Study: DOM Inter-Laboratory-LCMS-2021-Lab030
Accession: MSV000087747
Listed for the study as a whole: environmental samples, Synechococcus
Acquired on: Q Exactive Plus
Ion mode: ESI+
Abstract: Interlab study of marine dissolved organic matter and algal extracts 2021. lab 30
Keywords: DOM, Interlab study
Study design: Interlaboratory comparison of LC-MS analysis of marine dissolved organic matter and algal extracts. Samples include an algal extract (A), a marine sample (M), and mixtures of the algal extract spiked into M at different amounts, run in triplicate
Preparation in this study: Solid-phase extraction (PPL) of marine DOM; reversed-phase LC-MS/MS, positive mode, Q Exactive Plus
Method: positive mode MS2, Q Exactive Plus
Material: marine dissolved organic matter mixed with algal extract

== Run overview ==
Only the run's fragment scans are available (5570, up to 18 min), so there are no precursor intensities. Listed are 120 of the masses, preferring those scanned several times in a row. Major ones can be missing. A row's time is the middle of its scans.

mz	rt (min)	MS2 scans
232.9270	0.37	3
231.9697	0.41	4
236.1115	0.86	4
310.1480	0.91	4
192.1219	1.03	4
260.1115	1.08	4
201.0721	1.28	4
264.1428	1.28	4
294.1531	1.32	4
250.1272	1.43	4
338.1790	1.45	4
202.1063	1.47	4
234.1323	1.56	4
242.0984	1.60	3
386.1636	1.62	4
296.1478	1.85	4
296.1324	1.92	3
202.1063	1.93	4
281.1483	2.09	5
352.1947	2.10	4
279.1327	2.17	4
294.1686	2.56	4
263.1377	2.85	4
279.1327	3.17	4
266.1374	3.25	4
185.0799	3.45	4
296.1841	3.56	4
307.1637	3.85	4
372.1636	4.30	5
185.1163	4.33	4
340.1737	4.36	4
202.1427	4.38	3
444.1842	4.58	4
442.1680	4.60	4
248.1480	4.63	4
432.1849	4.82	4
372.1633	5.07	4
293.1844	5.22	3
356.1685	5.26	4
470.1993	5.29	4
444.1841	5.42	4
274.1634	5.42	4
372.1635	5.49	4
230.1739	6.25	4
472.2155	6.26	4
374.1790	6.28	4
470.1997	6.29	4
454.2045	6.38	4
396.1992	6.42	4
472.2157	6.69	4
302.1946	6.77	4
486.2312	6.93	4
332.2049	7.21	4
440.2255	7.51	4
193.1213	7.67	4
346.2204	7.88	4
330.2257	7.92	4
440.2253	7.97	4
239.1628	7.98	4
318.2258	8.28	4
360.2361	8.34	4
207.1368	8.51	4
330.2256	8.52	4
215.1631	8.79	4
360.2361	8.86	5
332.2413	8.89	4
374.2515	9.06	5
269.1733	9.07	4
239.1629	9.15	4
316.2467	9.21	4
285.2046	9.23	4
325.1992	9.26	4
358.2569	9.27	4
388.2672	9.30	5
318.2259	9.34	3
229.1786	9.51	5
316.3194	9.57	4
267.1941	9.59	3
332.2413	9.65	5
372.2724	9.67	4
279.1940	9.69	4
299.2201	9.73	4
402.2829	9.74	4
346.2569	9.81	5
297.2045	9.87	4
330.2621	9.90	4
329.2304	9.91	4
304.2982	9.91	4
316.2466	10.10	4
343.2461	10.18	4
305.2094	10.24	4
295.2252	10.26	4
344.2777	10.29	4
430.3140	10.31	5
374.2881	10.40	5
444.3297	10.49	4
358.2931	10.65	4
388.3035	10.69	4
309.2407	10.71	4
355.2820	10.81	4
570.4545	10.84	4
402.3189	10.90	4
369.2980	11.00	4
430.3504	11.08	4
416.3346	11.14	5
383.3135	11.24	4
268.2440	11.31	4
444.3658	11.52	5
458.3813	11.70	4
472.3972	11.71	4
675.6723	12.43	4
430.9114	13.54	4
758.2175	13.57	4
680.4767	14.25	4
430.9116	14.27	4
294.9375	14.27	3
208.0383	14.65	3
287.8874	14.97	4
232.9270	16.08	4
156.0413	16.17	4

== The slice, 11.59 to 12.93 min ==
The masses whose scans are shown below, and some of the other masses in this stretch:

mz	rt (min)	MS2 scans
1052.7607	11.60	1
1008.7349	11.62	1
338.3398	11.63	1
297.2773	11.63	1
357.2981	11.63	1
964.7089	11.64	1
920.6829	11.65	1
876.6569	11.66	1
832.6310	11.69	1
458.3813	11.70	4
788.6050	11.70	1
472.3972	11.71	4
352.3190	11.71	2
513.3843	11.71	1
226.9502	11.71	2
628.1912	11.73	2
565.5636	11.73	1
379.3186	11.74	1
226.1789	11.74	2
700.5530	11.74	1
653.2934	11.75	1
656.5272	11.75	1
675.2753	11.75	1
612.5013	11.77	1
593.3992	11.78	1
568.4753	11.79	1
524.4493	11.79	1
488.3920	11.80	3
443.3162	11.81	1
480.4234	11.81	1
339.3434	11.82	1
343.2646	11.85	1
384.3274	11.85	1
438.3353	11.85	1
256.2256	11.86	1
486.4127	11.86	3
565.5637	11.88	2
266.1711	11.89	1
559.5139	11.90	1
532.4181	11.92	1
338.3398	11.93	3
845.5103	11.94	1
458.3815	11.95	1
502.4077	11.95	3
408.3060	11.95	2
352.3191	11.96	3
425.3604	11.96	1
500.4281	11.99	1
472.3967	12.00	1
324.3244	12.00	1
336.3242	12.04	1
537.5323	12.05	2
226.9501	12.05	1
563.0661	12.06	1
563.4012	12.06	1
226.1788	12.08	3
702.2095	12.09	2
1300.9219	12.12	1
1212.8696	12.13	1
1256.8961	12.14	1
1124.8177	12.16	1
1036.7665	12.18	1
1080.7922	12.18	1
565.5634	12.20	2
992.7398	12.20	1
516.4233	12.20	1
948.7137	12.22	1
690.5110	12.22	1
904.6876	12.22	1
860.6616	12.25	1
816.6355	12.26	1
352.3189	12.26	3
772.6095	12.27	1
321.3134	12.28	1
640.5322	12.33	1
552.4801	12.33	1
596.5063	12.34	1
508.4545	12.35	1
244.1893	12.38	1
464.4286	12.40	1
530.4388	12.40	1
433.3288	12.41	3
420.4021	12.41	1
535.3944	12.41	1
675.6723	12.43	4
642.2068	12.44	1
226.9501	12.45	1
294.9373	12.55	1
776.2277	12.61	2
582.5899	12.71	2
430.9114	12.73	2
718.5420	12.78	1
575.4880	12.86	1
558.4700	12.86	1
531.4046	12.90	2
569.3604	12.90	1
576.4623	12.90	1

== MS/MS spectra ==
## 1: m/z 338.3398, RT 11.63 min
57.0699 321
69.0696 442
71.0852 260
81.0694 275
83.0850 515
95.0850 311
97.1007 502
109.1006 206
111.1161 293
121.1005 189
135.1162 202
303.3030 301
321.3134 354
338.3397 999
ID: Likely formula C22H43NO ([M+H]+, ion C22H44NO+). (p = 0.96). Likely class: Fatty Acyls.
Peaks: m/z 57.0699 C4H9+ | m/z 69.0696 C5H9+ | m/z 71.0852 C5H11+ | m/z 81.0694 C6H9+ | m/z 83.0850 C6H11+ | m/z 95.0850 C7H11+ | m/z 97.1007 C7H13+ | m/z 109.1006 C8H13+ | m/z 111.1161 C8H15+ | m/z 121.1005 C9H13+ | m/z 135.1162 C10H15+ | m/z 303.3030 C22H39+ loss of H2O + NH3 | m/z 321.3134 C22H41O+ loss of NH3 | m/z 338.3397 precursor

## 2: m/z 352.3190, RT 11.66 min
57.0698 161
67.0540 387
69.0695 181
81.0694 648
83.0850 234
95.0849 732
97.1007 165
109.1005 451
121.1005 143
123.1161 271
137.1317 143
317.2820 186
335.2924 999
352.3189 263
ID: A weak lead: FA 22:3, C22H38O2, [M+NH4]+. (p = 0.54).
Peaks: m/z 57.0698 C4H9+ | m/z 67.0540 C5H7+ | m/z 69.0695 C5H9+ | m/z 81.0694 C6H9+ | m/z 83.0850 C6H11+ | m/z 95.0849 C7H11+ | m/z 97.1007 C7H13+ | m/z 109.1005 C8H13+ | m/z 121.1005 C9H13+ | m/z 123.1161 C9H15+ | m/z 137.1317 C10H17+ | m/z 317.2820 C22H37O+ loss of H2O + NH3 | m/z 335.2924 C22H39O2+ loss of NH3 | m/z 352.3189 precursor

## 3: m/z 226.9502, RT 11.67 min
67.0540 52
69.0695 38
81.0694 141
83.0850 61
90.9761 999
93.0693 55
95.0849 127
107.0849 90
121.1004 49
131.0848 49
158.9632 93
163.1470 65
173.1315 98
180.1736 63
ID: Reads as salt cluster ion. (p = 0.97)

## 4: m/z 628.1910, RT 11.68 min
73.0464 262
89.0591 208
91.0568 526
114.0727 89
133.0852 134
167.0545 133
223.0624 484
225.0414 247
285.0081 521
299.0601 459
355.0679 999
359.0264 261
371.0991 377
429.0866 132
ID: Reads as siloxane background ion. (p = 0.95)

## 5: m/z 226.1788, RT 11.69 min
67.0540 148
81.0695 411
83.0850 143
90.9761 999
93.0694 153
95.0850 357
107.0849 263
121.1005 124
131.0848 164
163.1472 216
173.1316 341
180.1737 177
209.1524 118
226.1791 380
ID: Ion formula C13H24NO2+; adduct and structure open. (p = 1.00).
Peaks: m/z 67.0540 C5H7+ | m/z 81.0695 C6H9+ | m/z 83.0850 C6H11+ | m/z 93.0694 C7H9+ | m/z 95.0850 C7H11+ | m/z 107.0849 C8H11+ | m/z 121.1005 C9H13+ | m/z 131.0848 C10H11+ | m/z 163.1472 C12H19+ loss of CH5NO2 | m/z 173.1316 C13H17+ loss of 2 H2O + NH3 | m/z 180.1737 C12H22N+ loss of CH2O2 | m/z 209.1524 C13H21O2+ loss of NH3 | m/z 226.1791 precursor

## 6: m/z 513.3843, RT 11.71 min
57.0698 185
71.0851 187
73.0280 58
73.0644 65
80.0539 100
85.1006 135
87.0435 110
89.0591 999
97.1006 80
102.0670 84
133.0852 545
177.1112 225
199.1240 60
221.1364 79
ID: Small ions: 133.0852 C6H13O3+, 97.1006 C7H13+, 89.0591 C4H9O2+, 87.0435 C4H7O2+, 85.1006 C6H13+, 73.0644 C4H9O+, 73.0280 C3H5O2+, 71.0851 C5H11+, 57.0698 C4H9+.

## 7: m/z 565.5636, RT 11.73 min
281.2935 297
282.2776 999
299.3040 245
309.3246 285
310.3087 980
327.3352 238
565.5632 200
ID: [M+H]+ of C36H72N2O2; probably N-[2-(hexadecanoylamino)ethyl]octadecanamide, CCCCCCCCCCCCCCCCCC(=O)NCCNC(=O)CCCCCCCCCCCCCCC or a near isomer. (p = 0.73).
Peaks: m/z 281.2935 C18H37N2+ | m/z 282.2776 C18H36NO+ | m/z 299.3040 C18H39N2O+ | m/z 309.3246 C20H41N2+ | m/z 310.3087 C20H40NO+ | m/z 327.3352 C20H43N2O+ | m/z 565.5632 precursor

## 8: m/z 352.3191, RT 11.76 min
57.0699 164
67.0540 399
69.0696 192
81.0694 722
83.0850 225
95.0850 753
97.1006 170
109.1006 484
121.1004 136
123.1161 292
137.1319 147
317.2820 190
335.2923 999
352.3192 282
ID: A weak lead: FA 22:3, C22H38O2, [M+NH4]+. (p = 0.54).
Peaks: m/z 57.0699 C4H9+ | m/z 67.0540 C5H7+ | m/z 69.0696 C5H9+ | m/z 81.0694 C6H9+ | m/z 83.0850 C6H11+ | m/z 95.0850 C7H11+ | m/z 97.1006 C7H13+ | m/z 109.1006 C8H13+ | m/z 121.1004 C9H13+ | m/z 123.1161 C9H15+ | m/z 137.1319 C10H17+ | m/z 317.2820 C22H37O+ loss of H2O + NH3 | m/z 335.2923 C22H39O2+ loss of NH3 | m/z 352.3192 precursor

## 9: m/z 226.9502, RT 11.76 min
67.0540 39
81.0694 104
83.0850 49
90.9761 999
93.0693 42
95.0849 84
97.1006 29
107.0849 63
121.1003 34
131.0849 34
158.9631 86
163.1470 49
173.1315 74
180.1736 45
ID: Reads as salt cluster ion. (p = 0.97)

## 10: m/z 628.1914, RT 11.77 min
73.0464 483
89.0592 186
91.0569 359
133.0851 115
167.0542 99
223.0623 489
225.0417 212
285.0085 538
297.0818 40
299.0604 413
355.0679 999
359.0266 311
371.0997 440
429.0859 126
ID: Reads as siloxane background ion. (p = 0.95)

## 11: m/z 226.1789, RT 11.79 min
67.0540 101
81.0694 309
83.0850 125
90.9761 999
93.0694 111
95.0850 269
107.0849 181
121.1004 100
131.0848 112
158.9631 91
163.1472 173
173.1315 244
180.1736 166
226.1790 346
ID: Ion formula C13H24NO2+; adduct and structure open. (p = 1.00).
Peaks: m/z 67.0540 C5H7+ | m/z 81.0694 C6H9+ | m/z 83.0850 C6H11+ | m/z 93.0694 C7H9+ | m/z 95.0850 C7H11+ | m/z 107.0849 C8H11+ | m/z 121.1004 C9H13+ | m/z 131.0848 C10H11+ | m/z 163.1472 C12H19+ loss of CH5NO2 | m/z 173.1315 C13H17+ loss of 2 H2O + NH3 | m/z 180.1736 C12H22N+ loss of CH2O2 | m/z 226.1790 precursor

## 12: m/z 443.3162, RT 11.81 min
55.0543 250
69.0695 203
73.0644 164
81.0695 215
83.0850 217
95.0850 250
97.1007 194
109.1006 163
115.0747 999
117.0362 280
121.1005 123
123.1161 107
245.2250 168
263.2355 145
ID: Ion formula probably C25H47O4S+. (p = 0.65).
Peaks: m/z 55.0543 C4H7+ | m/z 69.0695 C5H9+ | m/z 73.0644 C4H9O+ | m/z 81.0695 C6H9+ | m/z 83.0850 C6H11+ | m/z 95.0850 C7H11+ | m/z 97.1007 C7H13+ | m/z 109.1006 C8H13+ | m/z 115.0747 C6H11O2+ | m/z 117.0362 C5H9OS+ | m/z 121.1005 C9H13+ | m/z 123.1161 C9H15+ | m/z 245.2250 C18H29+ | m/z 263.2355 C18H31O+

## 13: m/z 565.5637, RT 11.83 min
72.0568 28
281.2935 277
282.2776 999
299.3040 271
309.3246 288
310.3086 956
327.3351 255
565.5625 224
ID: [M+H]+ of C36H72N2O2; probably N-[2-(hexadecanoylamino)ethyl]octadecanamide, CCCCCCCCCCCCCCCCCC(=O)NCCNC(=O)CCCCCCCCCCCCCCC or a near isomer. (p = 0.73). Likely class: Fatty Acyls.
Peaks: m/z 281.2935 C18H37N2+ | m/z 282.2776 C18H36NO+ | m/z 299.3040 C18H39N2O+ | m/z 309.3246 C20H41N2+ | m/z 310.3086 C20H40NO+ | m/z 327.3351 C20H43N2O+ | m/z 565.5625 precursor

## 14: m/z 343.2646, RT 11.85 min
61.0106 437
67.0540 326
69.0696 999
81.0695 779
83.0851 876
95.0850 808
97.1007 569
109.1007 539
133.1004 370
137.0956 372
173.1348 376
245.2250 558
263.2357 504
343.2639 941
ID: Ion formula probably C20H39O2S+. (p = 0.56).
Peaks: m/z 61.0106 C2H5S+ | m/z 67.0540 C5H7+ | m/z 69.0696 C5H9+ | m/z 81.0695 C6H9+ | m/z 83.0851 C6H11+ | m/z 95.0850 C7H11+ | m/z 97.1007 C7H13+ | m/z 109.1007 C8H13+ | m/z 133.1004 C10H13+ | m/z 137.0956 C9H13O+ | m/z 173.1348 C10H21S+ | m/z 245.2250 C18H29+ | m/z 263.2357 C18H31O+ | m/z 343.2639 precursor

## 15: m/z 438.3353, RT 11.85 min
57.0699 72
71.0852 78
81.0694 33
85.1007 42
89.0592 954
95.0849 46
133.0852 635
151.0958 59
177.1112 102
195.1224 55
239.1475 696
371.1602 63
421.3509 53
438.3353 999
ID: Small ions: 151.0958 C6H15O4+, 133.0852 C6H13O3+, 89.0592 C4H9O2+, 71.0852 C5H11+, 57.0699 C4H9+.

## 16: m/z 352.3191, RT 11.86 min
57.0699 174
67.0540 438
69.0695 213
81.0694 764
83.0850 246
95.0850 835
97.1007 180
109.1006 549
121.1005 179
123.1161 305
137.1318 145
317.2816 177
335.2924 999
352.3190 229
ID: A weak lead: FA 22:3, C22H38O2, [M+NH4]+. (p = 0.51).
Peaks: m/z 57.0699 C4H9+ | m/z 67.0540 C5H7+ | m/z 69.0695 C5H9+ | m/z 81.0694 C6H9+ | m/z 83.0850 C6H11+ | m/z 95.0850 C7H11+ | m/z 97.1007 C7H13+ | m/z 109.1006 C8H13+ | m/z 121.1005 C9H13+ | m/z 123.1161 C9H15+ | m/z 137.1318 C10H17+ | m/z 317.2816 C22H37O+ loss of H2O + NH3 | m/z 335.2924 C22H39O2+ loss of NH3 | m/z 352.3190 precursor

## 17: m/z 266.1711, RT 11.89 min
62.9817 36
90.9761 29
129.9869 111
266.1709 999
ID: Ion formula C13H25NNaO3+; adduct and structure open. Another ion of the same compound would help confirm this.

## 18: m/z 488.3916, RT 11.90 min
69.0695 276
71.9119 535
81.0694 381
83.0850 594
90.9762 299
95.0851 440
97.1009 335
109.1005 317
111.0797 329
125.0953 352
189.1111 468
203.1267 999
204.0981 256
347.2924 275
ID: Likely formula C27H50O6 ([M+NH4]+, ion C27H54NO6+). A better scan would help confirm this. (p = 0.89).
Peaks: m/z 69.0695 C5H9+ | m/z 81.0694 C6H9+ | m/z 83.0850 C6H11+ | m/z 95.0851 C7H11+ | m/z 97.1009 C7H13+ | m/z 109.1005 C8H13+ | m/z 111.0797 C7H11O+ | m/z 125.0953 C8H13O+ | m/z 189.1111 C9H17O4+ | m/z 203.1267 C10H19O4+

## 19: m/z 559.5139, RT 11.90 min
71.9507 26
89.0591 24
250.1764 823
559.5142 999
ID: Likely formula C34H68N2O2 ([M+Na]+, ion C34H68N2NaO2+). Another ion of the same compound would help confirm this. (p = 0.72).
Peaks: m/z 250.1764 C13H25NNaO2+ | m/z 559.5142 precursor

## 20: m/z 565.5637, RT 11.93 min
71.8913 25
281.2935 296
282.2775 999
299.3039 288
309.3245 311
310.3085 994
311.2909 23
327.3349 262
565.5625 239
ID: [M+H]+ of C36H72N2O2; probably N-[2-(hexadecanoylamino)ethyl]octadecanamide, CCCCCCCCCCCCCCCCCC(=O)NCCNC(=O)CCCCCCCCCCCCCCC or a near isomer. (p = 0.73). Likely class: Fatty Acyls.
Peaks: m/z 281.2935 C18H37N2+ | m/z 282.2775 C18H36NO+ | m/z 299.3039 C18H39N2O+ | m/z 309.3245 C20H41N2+ | m/z 310.3085 C20H40NO+ | m/z 327.3349 C20H43N2O+ | m/z 565.5625 precursor

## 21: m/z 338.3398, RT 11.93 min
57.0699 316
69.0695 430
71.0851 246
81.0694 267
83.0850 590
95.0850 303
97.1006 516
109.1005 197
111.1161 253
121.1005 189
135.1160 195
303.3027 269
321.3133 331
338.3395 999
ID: Likely formula C22H43NO ([M+H]+, ion C22H44NO+). (p = 0.95). Likely class: Fatty Acyls.
Peaks: m/z 57.0699 C4H9+ | m/z 69.0695 C5H9+ | m/z 71.0851 C5H11+ | m/z 81.0694 C6H9+ | m/z 83.0850 C6H11+ | m/z 95.0850 C7H11+ | m/z 97.1006 C7H13+ | m/z 109.1005 C8H13+ | m/z 111.1161 C8H15+ | m/z 121.1005 C9H13+ | m/z 135.1160 C10H15+ | m/z 303.3027 C22H39+ loss of H2O + NH3 | m/z 321.3133 C22H41O+ loss of NH3 | m/z 338.3395 precursor

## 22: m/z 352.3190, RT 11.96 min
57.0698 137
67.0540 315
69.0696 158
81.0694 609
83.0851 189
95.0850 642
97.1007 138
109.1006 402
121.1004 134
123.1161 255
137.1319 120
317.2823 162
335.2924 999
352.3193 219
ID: A weak lead: FA 22:3, C22H38O2, [M+NH4]+. (p = 0.54).
Peaks: m/z 57.0698 C4H9+ | m/z 67.0540 C5H7+ | m/z 69.0696 C5H9+ | m/z 81.0694 C6H9+ | m/z 83.0851 C6H11+ | m/z 95.0850 C7H11+ | m/z 97.1007 C7H13+ | m/z 109.1006 C8H13+ | m/z 121.1004 C9H13+ | m/z 123.1161 C9H15+ | m/z 137.1319 C10H17+ | m/z 317.2823 C22H37O+ loss of H2O + NH3 | m/z 335.2924 C22H39O2+ loss of NH3 | m/z 352.3193 precursor

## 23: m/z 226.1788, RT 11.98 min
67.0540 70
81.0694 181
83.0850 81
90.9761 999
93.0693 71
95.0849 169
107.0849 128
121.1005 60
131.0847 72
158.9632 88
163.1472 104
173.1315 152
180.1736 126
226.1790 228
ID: Ion formula probably C13H24NO2+.

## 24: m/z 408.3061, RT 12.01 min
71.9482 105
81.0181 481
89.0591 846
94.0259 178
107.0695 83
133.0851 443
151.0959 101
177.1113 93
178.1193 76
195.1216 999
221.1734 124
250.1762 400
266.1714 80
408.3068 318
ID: Ion formula probably C22H43NNaO4+. (p = 0.67).
Peaks: m/z 94.0259 C3H5NNaO+ | m/z 107.0695 C4H11O3+ | m/z 151.0959 C6H15O4+ | m/z 178.1193 C9H17NNaO+ | m/z 221.1734 C11H25O4+ | m/z 250.1762 C13H25NNaO2+ | m/z 266.1714 C13H25NNaO3+ | m/z 408.3068 precursor

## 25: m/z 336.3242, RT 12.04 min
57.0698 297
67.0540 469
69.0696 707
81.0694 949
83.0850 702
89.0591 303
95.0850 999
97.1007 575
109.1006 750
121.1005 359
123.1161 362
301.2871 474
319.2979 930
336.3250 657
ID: A weak lead: FA 22:2 amide, C22H41NO, [M+H]+. (p = 0.61).
Peaks: m/z 57.0698 C4H9+ | m/z 67.0540 C5H7+ | m/z 69.0696 C5H9+ | m/z 81.0694 C6H9+ | m/z 83.0850 C6H11+ | m/z 95.0850 C7H11+ | m/z 97.1007 C7H13+ | m/z 109.1006 C8H13+ | m/z 121.1005 C9H13+ | m/z 123.1161 C9H15+ | m/z 301.2871 C22H37+ loss of H2O + NH3 | m/z 319.2979 C22H39O+ loss of NH3 | m/z 336.3250 precursor

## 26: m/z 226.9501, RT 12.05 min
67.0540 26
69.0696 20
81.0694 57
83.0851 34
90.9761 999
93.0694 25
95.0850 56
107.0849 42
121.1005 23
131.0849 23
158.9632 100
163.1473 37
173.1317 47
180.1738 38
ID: Reads as salt cluster ion. (p = 0.97)

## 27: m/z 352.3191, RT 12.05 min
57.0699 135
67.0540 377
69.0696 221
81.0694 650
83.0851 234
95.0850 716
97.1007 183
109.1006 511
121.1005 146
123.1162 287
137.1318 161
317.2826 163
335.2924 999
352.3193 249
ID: A weak lead: FA 22:3, C22H38O2, [M+NH4]+. (p = 0.51).
Peaks: m/z 57.0699 C4H9+ | m/z 67.0540 C5H7+ | m/z 69.0696 C5H9+ | m/z 81.0694 C6H9+ | m/z 83.0851 C6H11+ | m/z 95.0850 C7H11+ | m/z 97.1007 C7H13+ | m/z 109.1006 C8H13+ | m/z 121.1005 C9H13+ | m/z 123.1162 C9H15+ | m/z 137.1318 C10H17+ | m/z 317.2826 C22H37O+ loss of H2O + NH3 | m/z 335.2924 C22H39O2+ loss of NH3 | m/z 352.3193 precursor

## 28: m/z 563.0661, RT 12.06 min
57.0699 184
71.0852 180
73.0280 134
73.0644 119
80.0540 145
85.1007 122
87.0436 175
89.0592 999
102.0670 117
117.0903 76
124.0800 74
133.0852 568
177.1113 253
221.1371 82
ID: Small ions: 133.0852 C6H13O3+, 117.0903 C6H13O2+, 89.0592 C4H9O2+, 87.0436 C4H7O2+, 85.1007 C6H13+, 73.0644 C4H9O+, 73.0280 C3H5O2+, 71.0852 C5H11+, 57.0699 C4H9+.

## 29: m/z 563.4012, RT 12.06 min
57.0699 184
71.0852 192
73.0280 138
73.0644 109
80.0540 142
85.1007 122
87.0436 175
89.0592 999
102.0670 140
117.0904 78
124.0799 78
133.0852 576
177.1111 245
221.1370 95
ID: Small ions: 133.0852 C6H13O3+, 117.0904 C6H13O2+, 89.0592 C4H9O2+, 87.0436 C4H7O2+, 85.1007 C6H13+, 73.0644 C4H9O+, 73.0280 C3H5O2+, 71.0852 C5H11+, 57.0699 C4H9+.

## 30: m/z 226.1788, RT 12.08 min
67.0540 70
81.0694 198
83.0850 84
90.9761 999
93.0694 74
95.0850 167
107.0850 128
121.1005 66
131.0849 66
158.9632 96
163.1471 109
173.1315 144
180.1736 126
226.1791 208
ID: Ion formula probably C13H24NO2+.

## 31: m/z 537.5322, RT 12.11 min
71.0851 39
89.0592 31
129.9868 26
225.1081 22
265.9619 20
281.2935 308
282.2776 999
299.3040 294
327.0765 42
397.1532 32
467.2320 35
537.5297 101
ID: [M+H]+ of C34H68N2O2; probably N-[2-(hexadecanoylamino)ethyl]hexadecanamide, CCCCCCCCCCCCCCCC(=O)NCCNC(=O)CCCCCCCCCCCCCCC or a near isomer. (p = 0.71). Likely class: Fatty Acyls.
Peaks: m/z 281.2935 C18H37N2+ | m/z 282.2776 C18H36NO+ | m/z 299.3040 C18H39N2O+ | m/z 537.5297 precursor

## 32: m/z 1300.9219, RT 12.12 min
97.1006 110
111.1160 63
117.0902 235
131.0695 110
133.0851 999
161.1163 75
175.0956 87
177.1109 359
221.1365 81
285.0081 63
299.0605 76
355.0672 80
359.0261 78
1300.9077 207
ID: Small ions: 161.1163 C8H17O3+, 133.0851 C6H13O3+, 131.0695 C6H11O3+, 117.0902 C6H13O2+, 111.1160 C8H15+, 97.1006 C7H13+.

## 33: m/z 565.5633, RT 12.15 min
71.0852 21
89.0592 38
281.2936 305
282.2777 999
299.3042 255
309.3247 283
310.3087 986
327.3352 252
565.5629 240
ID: [M+H]+ of C36H72N2O2; probably N-[2-(hexadecanoylamino)ethyl]octadecanamide, CCCCCCCCCCCCCCCCCC(=O)NCCNC(=O)CCCCCCCCCCCCCCC or a near isomer. (p = 0.73).
Peaks: m/z 281.2936 C18H37N2+ | m/z 282.2777 C18H36NO+ | m/z 299.3042 C18H39N2O+ | m/z 309.3247 C20H41N2+ | m/z 310.3087 C20H40NO+ | m/z 327.3352 C20H43N2O+ | m/z 565.5629 precursor

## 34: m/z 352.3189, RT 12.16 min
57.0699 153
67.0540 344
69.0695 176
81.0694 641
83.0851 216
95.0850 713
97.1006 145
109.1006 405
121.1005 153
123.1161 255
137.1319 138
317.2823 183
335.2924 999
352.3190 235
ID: A weak lead: FA 22:3, C22H38O2, [M+NH4]+. (p = 0.51).
Peaks: m/z 57.0699 C4H9+ | m/z 67.0540 C5H7+ | m/z 69.0695 C5H9+ | m/z 81.0694 C6H9+ | m/z 83.0851 C6H11+ | m/z 95.0850 C7H11+ | m/z 97.1006 C7H13+ | m/z 109.1006 C8H13+ | m/z 121.1005 C9H13+ | m/z 123.1161 C9H15+ | m/z 137.1319 C10H17+ | m/z 317.2823 C22H37O+ loss of H2O + NH3 | m/z 335.2924 C22H39O2+ loss of NH3 | m/z 352.3190 precursor

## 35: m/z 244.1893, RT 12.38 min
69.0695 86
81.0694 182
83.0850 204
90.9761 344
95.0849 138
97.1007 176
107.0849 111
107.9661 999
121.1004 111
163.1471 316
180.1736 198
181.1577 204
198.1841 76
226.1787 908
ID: Likely formula C13H25NO3 ([M+H]+, ion C13H26NO3+). (p = 0.96).
Possible structures for C13H25NO3 [M+H]+ (probability): 13-amino-13-oxotridecanoic acid, NC(=O)CCCCCCCCCCCC(=O)O (in silico) 12% | none of these 88%
Peaks: m/z 69.0695 C5H9+ | m/z 81.0694 C6H9+ | m/z 83.0850 C6H11+ | m/z 95.0849 C7H11+ | m/z 97.1007 C7H13+ | m/z 107.0849 C8H11+ | m/z 121.1004 C9H13+ | m/z 163.1471 C12H19+ | m/z 180.1736 C12H22N+ loss of CH2O2 + H2O | m/z 181.1577 C12H21O+ loss of CH5NO2 | m/z 198.1841 C12H24NO+ loss of CH2O2 | m/z 226.1787 C13H24NO2+ loss of H2O

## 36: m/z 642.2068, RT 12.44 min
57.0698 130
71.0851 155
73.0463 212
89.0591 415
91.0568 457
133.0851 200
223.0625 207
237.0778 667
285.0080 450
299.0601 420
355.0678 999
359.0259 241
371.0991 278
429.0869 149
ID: Reads as siloxane background ion. (p = 0.95)

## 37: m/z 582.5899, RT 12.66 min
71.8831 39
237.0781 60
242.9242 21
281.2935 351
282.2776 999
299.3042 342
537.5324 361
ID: Tentatively N-[2-(hexadecanoylamino)ethyl]octadecanamide, CCCCCCCCCCCCCCCCCC(=O)NCCNC(=O)CCCCCCCCCCCCCCC or a related isomer (C36H72N2O2, [M+NH4]+). (p = 0.65).
Peaks: m/z 281.2935 C18H37N2+ | m/z 282.2776 C18H36NO+ | m/z 299.3042 C18H39N2O+ | m/z 537.5324 C34H69N2O2+ loss of C2H7N

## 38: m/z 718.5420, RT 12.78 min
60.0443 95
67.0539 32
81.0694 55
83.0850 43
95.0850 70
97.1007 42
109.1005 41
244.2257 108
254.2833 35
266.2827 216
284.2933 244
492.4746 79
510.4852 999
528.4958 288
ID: Likely formula C39H75NO10 ([M+H]+, ion C39H76NO10+). (p = 0.93). Likely class: Sphingolipids.
Possible structures for C39H75NO10 [M+H]+ (probability): CCCCCCCCCCCCCCCC(O)C(COC1OC(C(=O)OC)C(O)C(O)C1O)NC(=O)C(O)CCCCCCCCCCCC 16% | none of these 84%
Peaks: m/z 60.0443 C2H6NO+ | m/z 81.0694 C6H9+ | m/z 83.0850 C6H11+ | m/z 95.0850 C7H11+ | m/z 97.1007 C7H13+ | m/z 109.1005 C8H13+ | m/z 244.2257 C14H30NO2+ | m/z 266.2827 C18H36N+ | m/z 284.2933 C18H38NO+ | m/z 492.4746 C32H62NO2+ | m/z 510.4852 C32H64NO3+ | m/z 528.4958 C32H66NO4+

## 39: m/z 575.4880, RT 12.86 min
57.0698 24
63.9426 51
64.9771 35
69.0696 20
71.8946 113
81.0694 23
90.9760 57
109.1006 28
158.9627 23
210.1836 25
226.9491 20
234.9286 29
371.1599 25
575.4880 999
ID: Ion formula C34H68KN2O2+; adduct and structure open. Another ion of the same compound would help confirm this.

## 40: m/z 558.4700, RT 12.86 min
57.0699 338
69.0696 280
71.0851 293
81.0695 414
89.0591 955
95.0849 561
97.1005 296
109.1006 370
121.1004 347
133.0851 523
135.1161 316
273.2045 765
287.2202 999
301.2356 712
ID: Likely formula C32H60O6 ([M+NH4]+, ion C32H64NO6+). (p = 0.86).
Peaks: m/z 57.0699 C4H9+ | m/z 69.0696 C5H9+ | m/z 71.0851 C5H11+ | m/z 81.0695 C6H9+ | m/z 95.0849 C7H11+ | m/z 97.1005 C7H13+ | m/z 109.1006 C8H13+ | m/z 121.1004 C9H13+ | m/z 135.1161 C10H15+ | m/z 273.2045 C15H29O4+ | m/z 287.2202 C16H31O4+ | m/z 301.2356 C17H33O4+

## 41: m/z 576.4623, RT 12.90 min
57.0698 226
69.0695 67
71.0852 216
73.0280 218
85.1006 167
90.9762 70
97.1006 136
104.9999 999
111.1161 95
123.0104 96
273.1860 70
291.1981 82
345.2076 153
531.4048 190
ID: Likely formula C32H62O5S ([M+NH4]+, ion C32H66NO5S+). (p = 0.90). Likely class: Carboxylic acids and derivatives.
Possible structures for C32H62O5S [M+NH4]+ (probability): CCCCCCCCCCCCCCOC(=O)CCS(=O)CCC(=O)OCCCCCCCCCCCC (in silico) 20% | none of these 80%
Peaks: m/z 57.0698 C4H9+ | m/z 69.0695 C5H9+ | m/z 71.0852 C5H11+ | m/z 73.0280 C3H5O2+ | m/z 85.1006 C6H13+ | m/z 97.1006 C7H13+ | m/z 104.9999 C3H5O2S+ | m/z 111.1161 C8H15+ | m/z 123.0104 C3H7O3S+ | m/z 273.1860 C15H29O2S+ | m/z 291.1981 C15H31O3S+ | m/z 531.4048 C30H59O5S+ loss of C2H7N

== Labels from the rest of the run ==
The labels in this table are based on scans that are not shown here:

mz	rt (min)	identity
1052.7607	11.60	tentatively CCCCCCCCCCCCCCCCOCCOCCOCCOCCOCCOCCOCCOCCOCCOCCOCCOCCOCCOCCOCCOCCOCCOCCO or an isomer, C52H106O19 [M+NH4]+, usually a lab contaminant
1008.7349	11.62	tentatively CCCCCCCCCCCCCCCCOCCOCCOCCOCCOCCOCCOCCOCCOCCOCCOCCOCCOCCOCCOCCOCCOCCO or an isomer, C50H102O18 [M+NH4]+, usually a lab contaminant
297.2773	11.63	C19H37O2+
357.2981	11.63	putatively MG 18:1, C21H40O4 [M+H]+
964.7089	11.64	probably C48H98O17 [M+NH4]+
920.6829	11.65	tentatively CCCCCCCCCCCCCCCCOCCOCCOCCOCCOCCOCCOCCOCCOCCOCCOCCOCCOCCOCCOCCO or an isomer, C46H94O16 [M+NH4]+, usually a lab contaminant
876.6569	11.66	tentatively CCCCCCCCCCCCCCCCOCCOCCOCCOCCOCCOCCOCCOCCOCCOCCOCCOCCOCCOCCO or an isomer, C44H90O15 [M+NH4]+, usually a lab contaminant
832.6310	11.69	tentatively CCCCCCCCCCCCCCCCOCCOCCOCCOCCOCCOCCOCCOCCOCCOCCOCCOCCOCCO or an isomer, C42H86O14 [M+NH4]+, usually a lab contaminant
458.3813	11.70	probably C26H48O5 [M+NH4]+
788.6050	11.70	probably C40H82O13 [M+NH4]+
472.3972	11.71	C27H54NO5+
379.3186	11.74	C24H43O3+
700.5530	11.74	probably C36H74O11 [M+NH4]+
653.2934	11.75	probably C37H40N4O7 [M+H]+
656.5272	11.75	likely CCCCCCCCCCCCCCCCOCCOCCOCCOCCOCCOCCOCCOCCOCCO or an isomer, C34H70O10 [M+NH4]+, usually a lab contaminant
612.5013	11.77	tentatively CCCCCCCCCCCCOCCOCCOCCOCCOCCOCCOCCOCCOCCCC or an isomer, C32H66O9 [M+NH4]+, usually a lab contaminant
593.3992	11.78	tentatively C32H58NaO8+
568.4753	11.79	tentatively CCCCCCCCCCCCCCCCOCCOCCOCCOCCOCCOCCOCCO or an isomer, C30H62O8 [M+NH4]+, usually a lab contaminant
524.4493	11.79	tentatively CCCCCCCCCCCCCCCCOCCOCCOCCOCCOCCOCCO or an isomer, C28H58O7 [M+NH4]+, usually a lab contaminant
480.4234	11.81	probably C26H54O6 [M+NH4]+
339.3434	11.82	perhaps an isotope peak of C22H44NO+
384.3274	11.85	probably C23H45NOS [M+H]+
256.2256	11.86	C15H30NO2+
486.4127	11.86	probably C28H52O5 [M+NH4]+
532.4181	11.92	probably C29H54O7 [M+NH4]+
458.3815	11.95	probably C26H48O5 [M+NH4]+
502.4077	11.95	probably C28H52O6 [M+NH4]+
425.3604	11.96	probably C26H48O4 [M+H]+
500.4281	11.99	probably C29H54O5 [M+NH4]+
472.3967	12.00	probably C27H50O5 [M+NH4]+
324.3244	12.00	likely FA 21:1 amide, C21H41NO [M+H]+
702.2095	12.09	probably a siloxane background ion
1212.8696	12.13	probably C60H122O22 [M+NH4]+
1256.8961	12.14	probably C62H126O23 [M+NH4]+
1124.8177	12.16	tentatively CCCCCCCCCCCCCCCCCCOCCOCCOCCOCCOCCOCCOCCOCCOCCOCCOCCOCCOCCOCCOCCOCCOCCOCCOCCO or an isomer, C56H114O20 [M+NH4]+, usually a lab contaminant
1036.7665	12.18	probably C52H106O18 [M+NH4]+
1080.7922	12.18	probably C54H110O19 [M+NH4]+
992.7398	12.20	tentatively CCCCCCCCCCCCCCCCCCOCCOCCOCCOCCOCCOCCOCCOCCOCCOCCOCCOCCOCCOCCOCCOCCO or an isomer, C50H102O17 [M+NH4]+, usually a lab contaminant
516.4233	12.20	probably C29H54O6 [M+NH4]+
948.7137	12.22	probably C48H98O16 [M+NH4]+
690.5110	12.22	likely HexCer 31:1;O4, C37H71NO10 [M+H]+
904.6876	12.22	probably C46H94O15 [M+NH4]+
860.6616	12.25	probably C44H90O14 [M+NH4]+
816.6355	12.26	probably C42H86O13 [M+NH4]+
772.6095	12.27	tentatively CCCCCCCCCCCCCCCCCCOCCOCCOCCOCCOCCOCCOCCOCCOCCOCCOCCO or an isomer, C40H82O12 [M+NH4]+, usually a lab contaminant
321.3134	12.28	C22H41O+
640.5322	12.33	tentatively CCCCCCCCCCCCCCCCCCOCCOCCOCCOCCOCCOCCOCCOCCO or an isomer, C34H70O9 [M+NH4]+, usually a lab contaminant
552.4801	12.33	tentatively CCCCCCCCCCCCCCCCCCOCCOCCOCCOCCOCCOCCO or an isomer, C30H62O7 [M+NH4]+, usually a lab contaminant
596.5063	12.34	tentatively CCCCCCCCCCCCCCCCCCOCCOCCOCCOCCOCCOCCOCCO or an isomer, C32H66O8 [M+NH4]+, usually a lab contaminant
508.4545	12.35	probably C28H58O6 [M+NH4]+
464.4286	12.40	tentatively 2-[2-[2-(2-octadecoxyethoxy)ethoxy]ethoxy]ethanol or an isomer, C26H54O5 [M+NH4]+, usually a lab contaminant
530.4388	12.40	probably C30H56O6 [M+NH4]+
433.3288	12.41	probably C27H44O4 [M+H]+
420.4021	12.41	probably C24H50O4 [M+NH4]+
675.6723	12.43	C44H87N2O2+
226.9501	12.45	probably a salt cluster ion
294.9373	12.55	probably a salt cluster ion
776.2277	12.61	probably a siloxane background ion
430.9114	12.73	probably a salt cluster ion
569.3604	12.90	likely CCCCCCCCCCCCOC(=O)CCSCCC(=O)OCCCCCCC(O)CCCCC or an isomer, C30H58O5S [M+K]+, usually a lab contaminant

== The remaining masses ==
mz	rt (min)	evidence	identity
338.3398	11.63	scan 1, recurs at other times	probably C22H43NO [M+H]+ (perhaps background, or a peak's tail)
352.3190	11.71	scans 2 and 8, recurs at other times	tentatively FA 22:3, C22H38O2 [M+NH4]+ (perhaps background, or a peak's tail)
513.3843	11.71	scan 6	unassigned
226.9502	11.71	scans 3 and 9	probably a salt cluster ion
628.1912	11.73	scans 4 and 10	probably a siloxane background ion
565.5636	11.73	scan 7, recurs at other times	likely N-[2-(hexadecanoylamino)ethyl]octadecanamide or an isomer, C36H72N2O2 [M+H]+, usually a lab contaminant (perhaps background, or a peak's tail)
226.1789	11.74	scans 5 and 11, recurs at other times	C13H24NO2+ (perhaps background, or a peak's tail)
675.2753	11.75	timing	probably [M+Na]+ of the molecule that gives 653.2934 (C37H40N4O7)
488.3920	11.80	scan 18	probably C27H50O6 [M+NH4]+
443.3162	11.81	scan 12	tentatively C25H47O4S+
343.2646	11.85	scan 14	tentatively C20H39O2S+
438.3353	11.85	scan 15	unassigned
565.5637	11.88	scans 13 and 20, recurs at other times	likely N-[2-(hexadecanoylamino)ethyl]octadecanamide or an isomer, C36H72N2O2 [M+H]+, usually a lab contaminant (perhaps background, or a peak's tail)
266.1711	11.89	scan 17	probably C13H25NNaO3+
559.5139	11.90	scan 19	probably C34H68N2O2 [M+Na]+
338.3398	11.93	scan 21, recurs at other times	probably C22H43NO [M+H]+ (perhaps background, or a peak's tail)
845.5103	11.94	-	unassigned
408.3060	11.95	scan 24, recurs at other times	tentatively C22H43NNaO4+ (perhaps background, or a peak's tail)
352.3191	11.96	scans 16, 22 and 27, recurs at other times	tentatively FA 22:3, C22H38O2 [M+NH4]+ (perhaps background, or a peak's tail)
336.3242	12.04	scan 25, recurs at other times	tentatively FA 22:2 amide, C22H41NO [M+H]+, usually a lab contaminant (perhaps background, or a peak's tail)
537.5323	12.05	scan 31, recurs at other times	likely N-[2-(hexadecanoylamino)ethyl]hexadecanamide or an isomer, C34H68N2O2 [M+H]+, usually a lab contaminant (perhaps background, or a peak's tail)
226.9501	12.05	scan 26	probably a salt cluster ion
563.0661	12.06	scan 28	unassigned
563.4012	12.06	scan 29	unassigned
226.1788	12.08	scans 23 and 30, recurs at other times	tentatively C13H24NO2+ (perhaps background, or a peak's tail)
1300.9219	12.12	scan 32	unassigned
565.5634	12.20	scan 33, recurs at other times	likely N-[2-(hexadecanoylamino)ethyl]octadecanamide or an isomer, C36H72N2O2 [M+H]+, usually a lab contaminant (perhaps background, or a peak's tail)
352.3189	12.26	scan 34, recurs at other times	tentatively FA 22:3, C22H38O2 [M+NH4]+ (perhaps background, or a peak's tail)
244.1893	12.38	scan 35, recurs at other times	probably C13H25NO3 [M+H]+ (perhaps background, or a peak's tail)
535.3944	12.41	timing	probably [M+Na]+ of the molecule that gives 530.4388 (C30H56O6)
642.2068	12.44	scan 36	probably a siloxane background ion
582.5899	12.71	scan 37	tentatively N-[2-(hexadecanoylamino)ethyl]octadecanamide or an isomer, C36H72N2O2 [M+NH4]+, usually a lab contaminant
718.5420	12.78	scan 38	probably C39H75NO10 [M+H]+
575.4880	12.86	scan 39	probably C34H68KN2O2+
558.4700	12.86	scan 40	probably C32H60O6 [M+NH4]+
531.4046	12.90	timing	probably [M+H]+ of the molecule that gives 569.3604 (likely CCCCCCCCCCCCOC(=O)CCSCCC(=O)OCCCCCCC(O)CCCCC or an isomer), usually a lab contaminant
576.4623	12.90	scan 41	probably C32H62O5S [M+NH4]+

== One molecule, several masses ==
- At 11.75 min, 2 masses probably come from one molecule, C37H40N4O7: 653.2934 [M+H]+ and 675.2753 [M+Na]+.
- At 12.40 min, 2 masses probably come from one molecule, C30H56O6: 530.4388 [M+NH4]+ and 535.3944 [M+Na]+.
- At 12.90 min, 2 masses probably come from one molecule, likely CCCCCCCCCCCCOC(=O)CCSCCC(=O)OCCCCCCC(O)CCCCC or an isomer (C30H58O5S), usually a lab contaminant: 569.3604 [M+K]+ and 531.4046 [M+H]+.